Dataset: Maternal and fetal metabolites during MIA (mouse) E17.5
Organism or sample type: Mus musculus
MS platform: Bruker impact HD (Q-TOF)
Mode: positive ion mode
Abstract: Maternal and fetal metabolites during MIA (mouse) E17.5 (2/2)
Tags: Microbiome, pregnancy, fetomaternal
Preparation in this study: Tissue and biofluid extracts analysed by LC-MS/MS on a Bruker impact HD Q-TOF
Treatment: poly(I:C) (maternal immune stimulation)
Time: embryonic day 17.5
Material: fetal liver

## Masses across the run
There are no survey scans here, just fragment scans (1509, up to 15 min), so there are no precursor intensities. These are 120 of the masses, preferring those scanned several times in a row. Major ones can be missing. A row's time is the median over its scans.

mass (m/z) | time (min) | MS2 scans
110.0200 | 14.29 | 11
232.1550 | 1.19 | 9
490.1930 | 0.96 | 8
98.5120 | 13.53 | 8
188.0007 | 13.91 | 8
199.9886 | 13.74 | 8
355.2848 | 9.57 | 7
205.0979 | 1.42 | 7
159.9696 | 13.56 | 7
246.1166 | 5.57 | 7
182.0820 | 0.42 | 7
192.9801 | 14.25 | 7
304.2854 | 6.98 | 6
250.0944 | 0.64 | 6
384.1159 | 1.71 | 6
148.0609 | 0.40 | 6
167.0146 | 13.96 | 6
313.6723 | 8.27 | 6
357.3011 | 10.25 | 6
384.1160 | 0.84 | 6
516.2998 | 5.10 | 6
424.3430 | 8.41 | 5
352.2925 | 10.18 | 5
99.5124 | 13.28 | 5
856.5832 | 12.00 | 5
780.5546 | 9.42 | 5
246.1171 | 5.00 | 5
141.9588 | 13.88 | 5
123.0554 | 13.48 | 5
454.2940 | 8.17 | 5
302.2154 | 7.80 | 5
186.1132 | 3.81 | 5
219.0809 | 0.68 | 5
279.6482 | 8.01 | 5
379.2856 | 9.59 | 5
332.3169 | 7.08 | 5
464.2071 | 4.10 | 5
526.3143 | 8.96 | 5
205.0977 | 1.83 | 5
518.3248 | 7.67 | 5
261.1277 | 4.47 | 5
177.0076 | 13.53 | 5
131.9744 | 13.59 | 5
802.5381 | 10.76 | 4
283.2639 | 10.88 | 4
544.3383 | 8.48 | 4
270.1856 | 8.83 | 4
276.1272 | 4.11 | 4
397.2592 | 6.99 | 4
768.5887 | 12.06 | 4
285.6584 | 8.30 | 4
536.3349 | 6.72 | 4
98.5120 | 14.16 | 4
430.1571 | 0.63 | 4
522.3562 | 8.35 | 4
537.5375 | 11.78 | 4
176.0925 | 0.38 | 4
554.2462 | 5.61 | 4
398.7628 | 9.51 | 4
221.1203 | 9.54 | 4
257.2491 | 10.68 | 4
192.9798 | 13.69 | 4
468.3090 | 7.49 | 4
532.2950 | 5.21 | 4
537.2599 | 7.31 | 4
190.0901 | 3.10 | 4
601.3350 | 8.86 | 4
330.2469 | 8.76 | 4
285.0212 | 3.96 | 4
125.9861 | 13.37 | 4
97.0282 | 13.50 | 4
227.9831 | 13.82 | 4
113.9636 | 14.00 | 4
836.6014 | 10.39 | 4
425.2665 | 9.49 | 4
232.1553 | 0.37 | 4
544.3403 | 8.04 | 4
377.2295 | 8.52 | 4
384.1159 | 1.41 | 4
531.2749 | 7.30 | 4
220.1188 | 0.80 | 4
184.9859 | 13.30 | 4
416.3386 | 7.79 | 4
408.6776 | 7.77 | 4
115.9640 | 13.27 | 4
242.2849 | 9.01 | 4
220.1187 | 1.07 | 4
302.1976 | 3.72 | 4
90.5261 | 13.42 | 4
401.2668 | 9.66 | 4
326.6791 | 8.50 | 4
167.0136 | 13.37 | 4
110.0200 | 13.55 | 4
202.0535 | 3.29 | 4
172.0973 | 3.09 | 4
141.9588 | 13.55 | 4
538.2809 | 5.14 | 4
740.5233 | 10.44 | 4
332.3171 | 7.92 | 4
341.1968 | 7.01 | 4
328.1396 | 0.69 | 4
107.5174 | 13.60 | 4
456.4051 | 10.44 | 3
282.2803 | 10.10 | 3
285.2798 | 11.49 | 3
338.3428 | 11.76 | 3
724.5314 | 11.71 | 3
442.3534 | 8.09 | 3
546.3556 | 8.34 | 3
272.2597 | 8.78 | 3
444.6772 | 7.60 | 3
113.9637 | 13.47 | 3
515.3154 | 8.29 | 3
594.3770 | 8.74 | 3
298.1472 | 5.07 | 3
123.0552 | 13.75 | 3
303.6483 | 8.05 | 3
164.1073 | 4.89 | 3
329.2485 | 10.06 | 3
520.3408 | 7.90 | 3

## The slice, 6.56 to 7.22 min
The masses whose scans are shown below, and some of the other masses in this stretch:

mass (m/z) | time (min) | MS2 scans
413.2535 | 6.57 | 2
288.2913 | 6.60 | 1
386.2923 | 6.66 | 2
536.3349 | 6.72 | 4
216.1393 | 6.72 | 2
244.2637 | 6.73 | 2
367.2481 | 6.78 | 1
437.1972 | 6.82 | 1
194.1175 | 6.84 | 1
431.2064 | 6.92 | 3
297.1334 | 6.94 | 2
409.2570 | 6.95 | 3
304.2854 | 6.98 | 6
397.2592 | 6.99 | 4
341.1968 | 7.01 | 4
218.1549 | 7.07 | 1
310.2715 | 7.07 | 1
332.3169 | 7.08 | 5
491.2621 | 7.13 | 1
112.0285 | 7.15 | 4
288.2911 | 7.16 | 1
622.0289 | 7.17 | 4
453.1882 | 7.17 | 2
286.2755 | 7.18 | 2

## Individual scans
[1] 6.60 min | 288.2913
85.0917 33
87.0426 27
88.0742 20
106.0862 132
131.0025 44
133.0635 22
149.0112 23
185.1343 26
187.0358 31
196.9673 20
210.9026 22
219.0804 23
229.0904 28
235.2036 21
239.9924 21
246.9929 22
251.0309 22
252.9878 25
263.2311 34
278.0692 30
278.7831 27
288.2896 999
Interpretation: Best ion formula, uncertain: C17H38NO2+.

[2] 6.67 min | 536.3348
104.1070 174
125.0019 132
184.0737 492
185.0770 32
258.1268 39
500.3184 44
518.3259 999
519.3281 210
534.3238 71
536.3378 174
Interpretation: Ion C26H51NO8P+, likely [M+H]+ of C26H50NO8P; structure open. (p = 0.78). Class: Glycerophospholipids.
Fragment ions:
  104.1070: C5H14NO+
  184.0737: C5H15NO4P+
  518.3259: C26H49NO7P+ loss of H2O
  536.3378: C26H51NO8P+ precursor

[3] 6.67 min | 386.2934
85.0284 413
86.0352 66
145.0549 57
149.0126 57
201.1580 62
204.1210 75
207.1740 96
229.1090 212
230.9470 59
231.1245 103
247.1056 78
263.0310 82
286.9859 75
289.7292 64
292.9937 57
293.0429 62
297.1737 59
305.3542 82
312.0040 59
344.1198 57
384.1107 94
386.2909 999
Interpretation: Fragments with one fitting formula: 85.0284 C4H5O2+.

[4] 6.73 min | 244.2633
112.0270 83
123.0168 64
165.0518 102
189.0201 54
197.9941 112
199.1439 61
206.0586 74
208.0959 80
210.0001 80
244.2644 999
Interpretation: Best ion formula, uncertain: C15H34NO+.

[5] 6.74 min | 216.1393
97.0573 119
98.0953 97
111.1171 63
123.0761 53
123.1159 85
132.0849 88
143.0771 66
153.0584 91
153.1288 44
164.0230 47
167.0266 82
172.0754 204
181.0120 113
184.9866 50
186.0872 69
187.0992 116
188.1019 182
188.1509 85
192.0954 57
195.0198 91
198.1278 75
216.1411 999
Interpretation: Mass differences fit H2O to 198.1278. Fragments with one fitting formula: 98.0953 C6H12N+.

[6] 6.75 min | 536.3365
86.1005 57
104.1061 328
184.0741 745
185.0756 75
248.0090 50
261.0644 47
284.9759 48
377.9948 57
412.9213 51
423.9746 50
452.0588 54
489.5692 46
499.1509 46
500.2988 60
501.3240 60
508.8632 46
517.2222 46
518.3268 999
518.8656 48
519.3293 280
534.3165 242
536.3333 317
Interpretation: Ion C26H51NO8P+, likely [M+H]+ of C26H50NO8P; structure open. (p = 0.76). Class: Glycerophospholipids.
Fragment ions:
  104.1061: C5H14NO+
  184.0741: C5H15NO4P+
  518.3268: C26H49NO7P+ loss of H2O
  536.3333: C26H51NO8P+ precursor

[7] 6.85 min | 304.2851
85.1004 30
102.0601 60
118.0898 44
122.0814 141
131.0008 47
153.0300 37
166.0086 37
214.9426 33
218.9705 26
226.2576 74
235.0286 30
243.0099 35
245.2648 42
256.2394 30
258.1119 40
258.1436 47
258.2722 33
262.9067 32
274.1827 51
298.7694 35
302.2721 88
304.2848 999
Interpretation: Best ion formula, uncertain: C17H38NO3+.

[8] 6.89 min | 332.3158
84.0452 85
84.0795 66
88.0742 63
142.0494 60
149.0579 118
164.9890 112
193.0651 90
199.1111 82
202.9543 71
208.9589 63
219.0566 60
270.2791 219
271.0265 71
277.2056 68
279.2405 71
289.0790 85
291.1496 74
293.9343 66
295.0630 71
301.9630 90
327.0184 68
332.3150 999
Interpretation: Best ion formula, uncertain: C19H42NO3+.

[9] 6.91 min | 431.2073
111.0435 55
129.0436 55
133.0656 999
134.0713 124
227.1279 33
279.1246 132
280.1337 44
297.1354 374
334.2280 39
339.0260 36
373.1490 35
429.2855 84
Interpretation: Best ion formula, uncertain: C24H31O7+. (p = 0.67).
Fragment ions:
  111.0435: C6H7O2+
  133.0656: C9H9O+
  279.1246: C15H19O5+
  297.1354: C15H21O6+

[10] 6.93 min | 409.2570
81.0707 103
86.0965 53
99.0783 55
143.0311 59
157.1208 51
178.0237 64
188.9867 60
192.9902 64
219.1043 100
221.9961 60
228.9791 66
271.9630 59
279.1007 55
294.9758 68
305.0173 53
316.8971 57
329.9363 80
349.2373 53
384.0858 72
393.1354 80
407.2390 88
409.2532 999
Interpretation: Mass differences fit C2H4O2 to 349.2373. Fragments with one fitting formula: 86.0965 C5H12N+, 81.0707 C6H9+. Commonly read as 86.0965 (leucine or isoleucine immonium), though other structures fit.

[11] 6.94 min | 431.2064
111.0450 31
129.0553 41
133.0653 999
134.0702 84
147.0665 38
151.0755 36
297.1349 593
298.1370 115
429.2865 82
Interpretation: Best ion formula, uncertain: C24H31O7+. (p = 0.67).
Fragment ions:
  129.0553: C6H9O3+
  133.0653: C9H9O+
  297.1349: C15H21O6+

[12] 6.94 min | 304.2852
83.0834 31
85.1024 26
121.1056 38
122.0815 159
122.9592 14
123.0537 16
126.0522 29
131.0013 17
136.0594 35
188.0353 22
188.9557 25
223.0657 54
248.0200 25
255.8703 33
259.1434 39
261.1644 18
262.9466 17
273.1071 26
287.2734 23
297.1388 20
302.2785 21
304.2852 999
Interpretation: Best ion formula, uncertain: C17H38NO3+.

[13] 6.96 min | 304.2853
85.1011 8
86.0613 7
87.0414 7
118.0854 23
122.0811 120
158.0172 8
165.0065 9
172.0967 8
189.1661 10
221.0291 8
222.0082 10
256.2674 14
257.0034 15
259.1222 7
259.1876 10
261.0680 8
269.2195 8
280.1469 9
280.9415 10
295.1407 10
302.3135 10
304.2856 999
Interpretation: Best ion formula, uncertain: C17H38NO3+. (p = 0.80).
Fragment ions:
  85.1011: C6H13+
  86.0613: C4H8NO+
  118.0854: C5H12NO2+
  122.0811: C4H12NO3+
  304.2856: C17H38NO3+ precursor

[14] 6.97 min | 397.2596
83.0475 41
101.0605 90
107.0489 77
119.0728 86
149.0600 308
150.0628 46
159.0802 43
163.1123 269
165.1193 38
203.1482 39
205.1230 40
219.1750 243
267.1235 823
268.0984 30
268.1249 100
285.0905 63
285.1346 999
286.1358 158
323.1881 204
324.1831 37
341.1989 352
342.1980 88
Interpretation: Tentatively CC(C)(C)c1cc(CCC(=O)OCC(CO)(CO)CO)cc(C(C)(C)C)c1O or a related isomer (C22H36O6, [M+H]+). (p = 0.53). Class: Fatty Acyls.
Possible structures for C22H36O6 [M+H]+ (probability):
  CC(C)(C)c1cc(CCC(=O)OCC(CO)(CO)CO)cc(C(C)(C)C)c1O: 45%
  other: 55%
Fragment ions:
  101.0605: C5H9O2+
  107.0489: C7H7O+
  149.0600: C9H9O2+
  159.0802: C11H11O+
  163.1123: C11H15O+
  205.1230: C13H17O2+
  219.1750: C15H23O+
  267.1235: C14H19O5+
  285.1346: C14H21O6+

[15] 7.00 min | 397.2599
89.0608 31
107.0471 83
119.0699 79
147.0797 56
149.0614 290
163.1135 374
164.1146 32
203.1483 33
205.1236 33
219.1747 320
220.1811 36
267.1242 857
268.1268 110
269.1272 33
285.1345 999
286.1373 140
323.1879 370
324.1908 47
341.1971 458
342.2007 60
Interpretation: Tentatively CC(C)(C)c1cc(CCC(=O)OCC(CO)(CO)CO)cc(C(C)(C)C)c1O or a related isomer (C22H36O6, [M+H]+). (p = 0.53). Class: Fatty Acyls.
Possible structures for C22H36O6 [M+H]+ (probability):
  CC(C)(C)c1cc(CCC(=O)OCC(CO)(CO)CO)cc(C(C)(C)C)c1O: 45%
  other: 55%
Fragment ions:
  119.0699: C5H11O3+
  147.0797: C10H11O+
  219.1747: C15H23O+
  267.1242: C14H19O5+
  285.1345: C14H21O6+
  323.1879: C18H27O5+ loss of C4H10O
  341.1971: C18H29O6+ loss of C4H8

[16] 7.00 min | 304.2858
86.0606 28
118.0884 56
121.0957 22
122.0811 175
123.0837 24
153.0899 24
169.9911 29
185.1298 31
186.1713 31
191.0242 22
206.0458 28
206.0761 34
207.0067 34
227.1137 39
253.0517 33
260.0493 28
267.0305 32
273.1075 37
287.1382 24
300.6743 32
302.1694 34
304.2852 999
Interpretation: Best ion formula, uncertain: C17H38NO3+. This scan alone may not settle the call.

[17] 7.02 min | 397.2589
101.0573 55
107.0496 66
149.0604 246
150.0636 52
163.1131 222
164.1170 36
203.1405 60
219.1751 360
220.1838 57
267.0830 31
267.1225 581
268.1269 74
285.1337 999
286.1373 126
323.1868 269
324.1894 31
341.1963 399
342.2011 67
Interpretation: Tentatively CC(C)(C)c1cc(CCC(=O)OCC(CO)(CO)CO)cc(C(C)(C)C)c1O or a related isomer (C22H36O6, [M+H]+). (p = 0.53). Class: Fatty Acyls.
Possible structures for C22H36O6 [M+H]+ (probability):
  CC(C)(C)c1cc(CCC(=O)OCC(CO)(CO)CO)cc(C(C)(C)C)c1O: 45%
  other: 55%
Fragment ions:
  107.0496: C7H7O+
  149.0604: C9H9O2+
  219.1751: C15H23O+
  267.1225: C14H19O5+
  285.1337: C14H21O6+
  323.1868: C18H27O5+ loss of C4H10O
  341.1963: C18H29O6+ loss of C4H8

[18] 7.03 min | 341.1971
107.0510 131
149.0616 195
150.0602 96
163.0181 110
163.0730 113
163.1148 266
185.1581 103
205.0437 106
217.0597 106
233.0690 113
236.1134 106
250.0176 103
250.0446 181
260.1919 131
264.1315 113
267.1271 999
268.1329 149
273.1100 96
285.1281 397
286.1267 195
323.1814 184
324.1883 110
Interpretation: Ion formula C18H29O6+; adduct and structure open. This scan alone may not settle the call. Some main peaks are unassigned, so the spectrum may be mixed.

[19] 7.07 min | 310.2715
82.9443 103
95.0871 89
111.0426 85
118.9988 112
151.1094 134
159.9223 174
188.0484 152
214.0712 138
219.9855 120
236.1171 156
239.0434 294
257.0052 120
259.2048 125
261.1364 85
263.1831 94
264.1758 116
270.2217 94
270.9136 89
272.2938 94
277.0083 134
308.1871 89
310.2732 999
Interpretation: Best ion formula, uncertain: C17H37NNaO2+. Another ion of the same compound would help confirm this. Some main peaks are unassigned, so the spectrum may be mixed.

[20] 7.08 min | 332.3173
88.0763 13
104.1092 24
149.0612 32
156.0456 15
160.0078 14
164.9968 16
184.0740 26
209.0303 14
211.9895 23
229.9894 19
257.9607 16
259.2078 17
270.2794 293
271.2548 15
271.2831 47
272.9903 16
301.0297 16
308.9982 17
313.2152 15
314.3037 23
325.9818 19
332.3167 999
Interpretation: Best ion formula, uncertain: C19H42NO3+. (p = 0.57).
Fragment ions:
  88.0763: C4H10NO+
  270.2794: C17H36NO+ loss of C2H6O2
  314.3037: C19H40NO2+ loss of H2O
  332.3167: C19H42NO3+ precursor

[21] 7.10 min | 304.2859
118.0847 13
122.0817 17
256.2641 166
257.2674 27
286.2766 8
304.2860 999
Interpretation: Tentatively N,N-bis(2-hydroxyethyl)tridecan-1-amine oxide, CCCCCCCCCCCCC[N+]([O-])(CCO)CCO or a related isomer (C17H37NO3, [M+H]+). (p = 0.52). Class: Organonitrogen compounds.
Possible structures for C17H37NO3 [M+H]+ (probability):
  N,N-bis(2-hydroxyethyl)tridecan-1-amine oxide, CCCCCCCCCCCCC[N+]([O-])(CCO)CCO: 40%
  other: 60%
Fragment ions:
  122.0817: C4H12NO3+
  256.2641: C16H34NO+ loss of CH4O2
  304.2860: C17H38NO3+ precursor

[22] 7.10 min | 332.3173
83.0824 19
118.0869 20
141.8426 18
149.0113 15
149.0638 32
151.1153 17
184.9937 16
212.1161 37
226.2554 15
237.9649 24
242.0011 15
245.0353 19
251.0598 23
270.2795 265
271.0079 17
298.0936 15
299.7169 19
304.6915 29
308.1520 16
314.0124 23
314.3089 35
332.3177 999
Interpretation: Best ion formula, uncertain: C19H42NO3+. This scan alone may not settle the call. (p = 0.89).
Fragment ions:
  118.0869: C5H12NO2+
  270.2795: C17H36NO+ loss of C2H6O2
  332.3177: C19H42NO3+ precursor

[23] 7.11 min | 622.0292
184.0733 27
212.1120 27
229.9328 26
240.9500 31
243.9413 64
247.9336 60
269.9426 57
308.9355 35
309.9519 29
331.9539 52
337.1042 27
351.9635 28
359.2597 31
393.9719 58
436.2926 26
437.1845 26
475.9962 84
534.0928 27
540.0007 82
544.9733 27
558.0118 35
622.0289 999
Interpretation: Mass differences fit CH2O2 + H2O to 558.0118.

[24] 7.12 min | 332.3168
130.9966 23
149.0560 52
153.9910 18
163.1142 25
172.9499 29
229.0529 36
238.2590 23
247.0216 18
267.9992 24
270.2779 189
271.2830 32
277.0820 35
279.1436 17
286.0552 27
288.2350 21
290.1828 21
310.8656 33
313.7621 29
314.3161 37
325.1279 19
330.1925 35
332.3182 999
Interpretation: Best ion formula, uncertain: C19H42NO3+. This scan alone may not settle the call.

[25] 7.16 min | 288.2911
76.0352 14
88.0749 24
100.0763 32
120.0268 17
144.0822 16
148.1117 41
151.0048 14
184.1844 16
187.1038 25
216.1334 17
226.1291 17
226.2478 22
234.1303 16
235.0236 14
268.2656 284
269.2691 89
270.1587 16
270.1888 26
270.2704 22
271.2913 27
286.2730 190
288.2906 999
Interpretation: Best ion formula, uncertain: C17H38NO2+.

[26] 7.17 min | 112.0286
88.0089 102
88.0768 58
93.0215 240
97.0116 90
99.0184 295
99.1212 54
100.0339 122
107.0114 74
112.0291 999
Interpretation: Not annotated.

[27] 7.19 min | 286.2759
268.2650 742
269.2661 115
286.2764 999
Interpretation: Ion C17H36NO2+, likely [M+H]+ of C17H35NO2; structure open. This scan alone may not settle the call. (p = 0.77).
Fragment ions:
  268.2650: C17H34NO+ loss of H2O
  286.2764: C17H36NO2+ precursor

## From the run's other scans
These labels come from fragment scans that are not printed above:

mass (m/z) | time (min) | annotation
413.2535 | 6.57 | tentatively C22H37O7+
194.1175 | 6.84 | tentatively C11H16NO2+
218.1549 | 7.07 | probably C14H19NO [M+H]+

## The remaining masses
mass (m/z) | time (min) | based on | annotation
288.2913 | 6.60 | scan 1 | tentatively C17H38NO2+
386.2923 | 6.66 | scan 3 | unknown
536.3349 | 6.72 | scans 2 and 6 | probably C26H50NO8P [M+H]+
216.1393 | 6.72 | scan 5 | unknown
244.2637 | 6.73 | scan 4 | tentatively C15H34NO+
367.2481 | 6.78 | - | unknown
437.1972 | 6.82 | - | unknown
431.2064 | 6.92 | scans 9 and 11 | tentatively C24H31O7+
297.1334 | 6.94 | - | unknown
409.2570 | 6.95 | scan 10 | unknown
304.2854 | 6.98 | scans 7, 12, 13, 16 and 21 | tentatively N,N-bis(2-hydroxyethyl)tridecan-1-amine oxide or an isomer, C17H37NO3 [M+H]+, usually a lab contaminant
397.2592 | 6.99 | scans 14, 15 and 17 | tentatively CC(C)(C)c1cc(CCC(=O)OCC(CO)(CO)CO)cc(C(C)(C)C)c1O or an isomer, C22H36O6 [M+H]+, usually a lab contaminant
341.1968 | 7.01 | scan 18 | probably C18H29O6+ (the spectrum may be mixed)
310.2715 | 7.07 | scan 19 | tentatively C17H37NNaO2+ (the spectrum may be mixed)
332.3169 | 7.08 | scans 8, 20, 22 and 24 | tentatively C19H42NO3+
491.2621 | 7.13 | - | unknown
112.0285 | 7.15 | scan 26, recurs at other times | unknown (perhaps background, or a peak's tail)
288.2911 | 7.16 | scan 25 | tentatively C17H38NO2+
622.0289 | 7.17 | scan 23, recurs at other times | unknown (perhaps background, or a peak's tail)
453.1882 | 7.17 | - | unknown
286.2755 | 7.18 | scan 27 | probably C17H35NO2 [M+H]+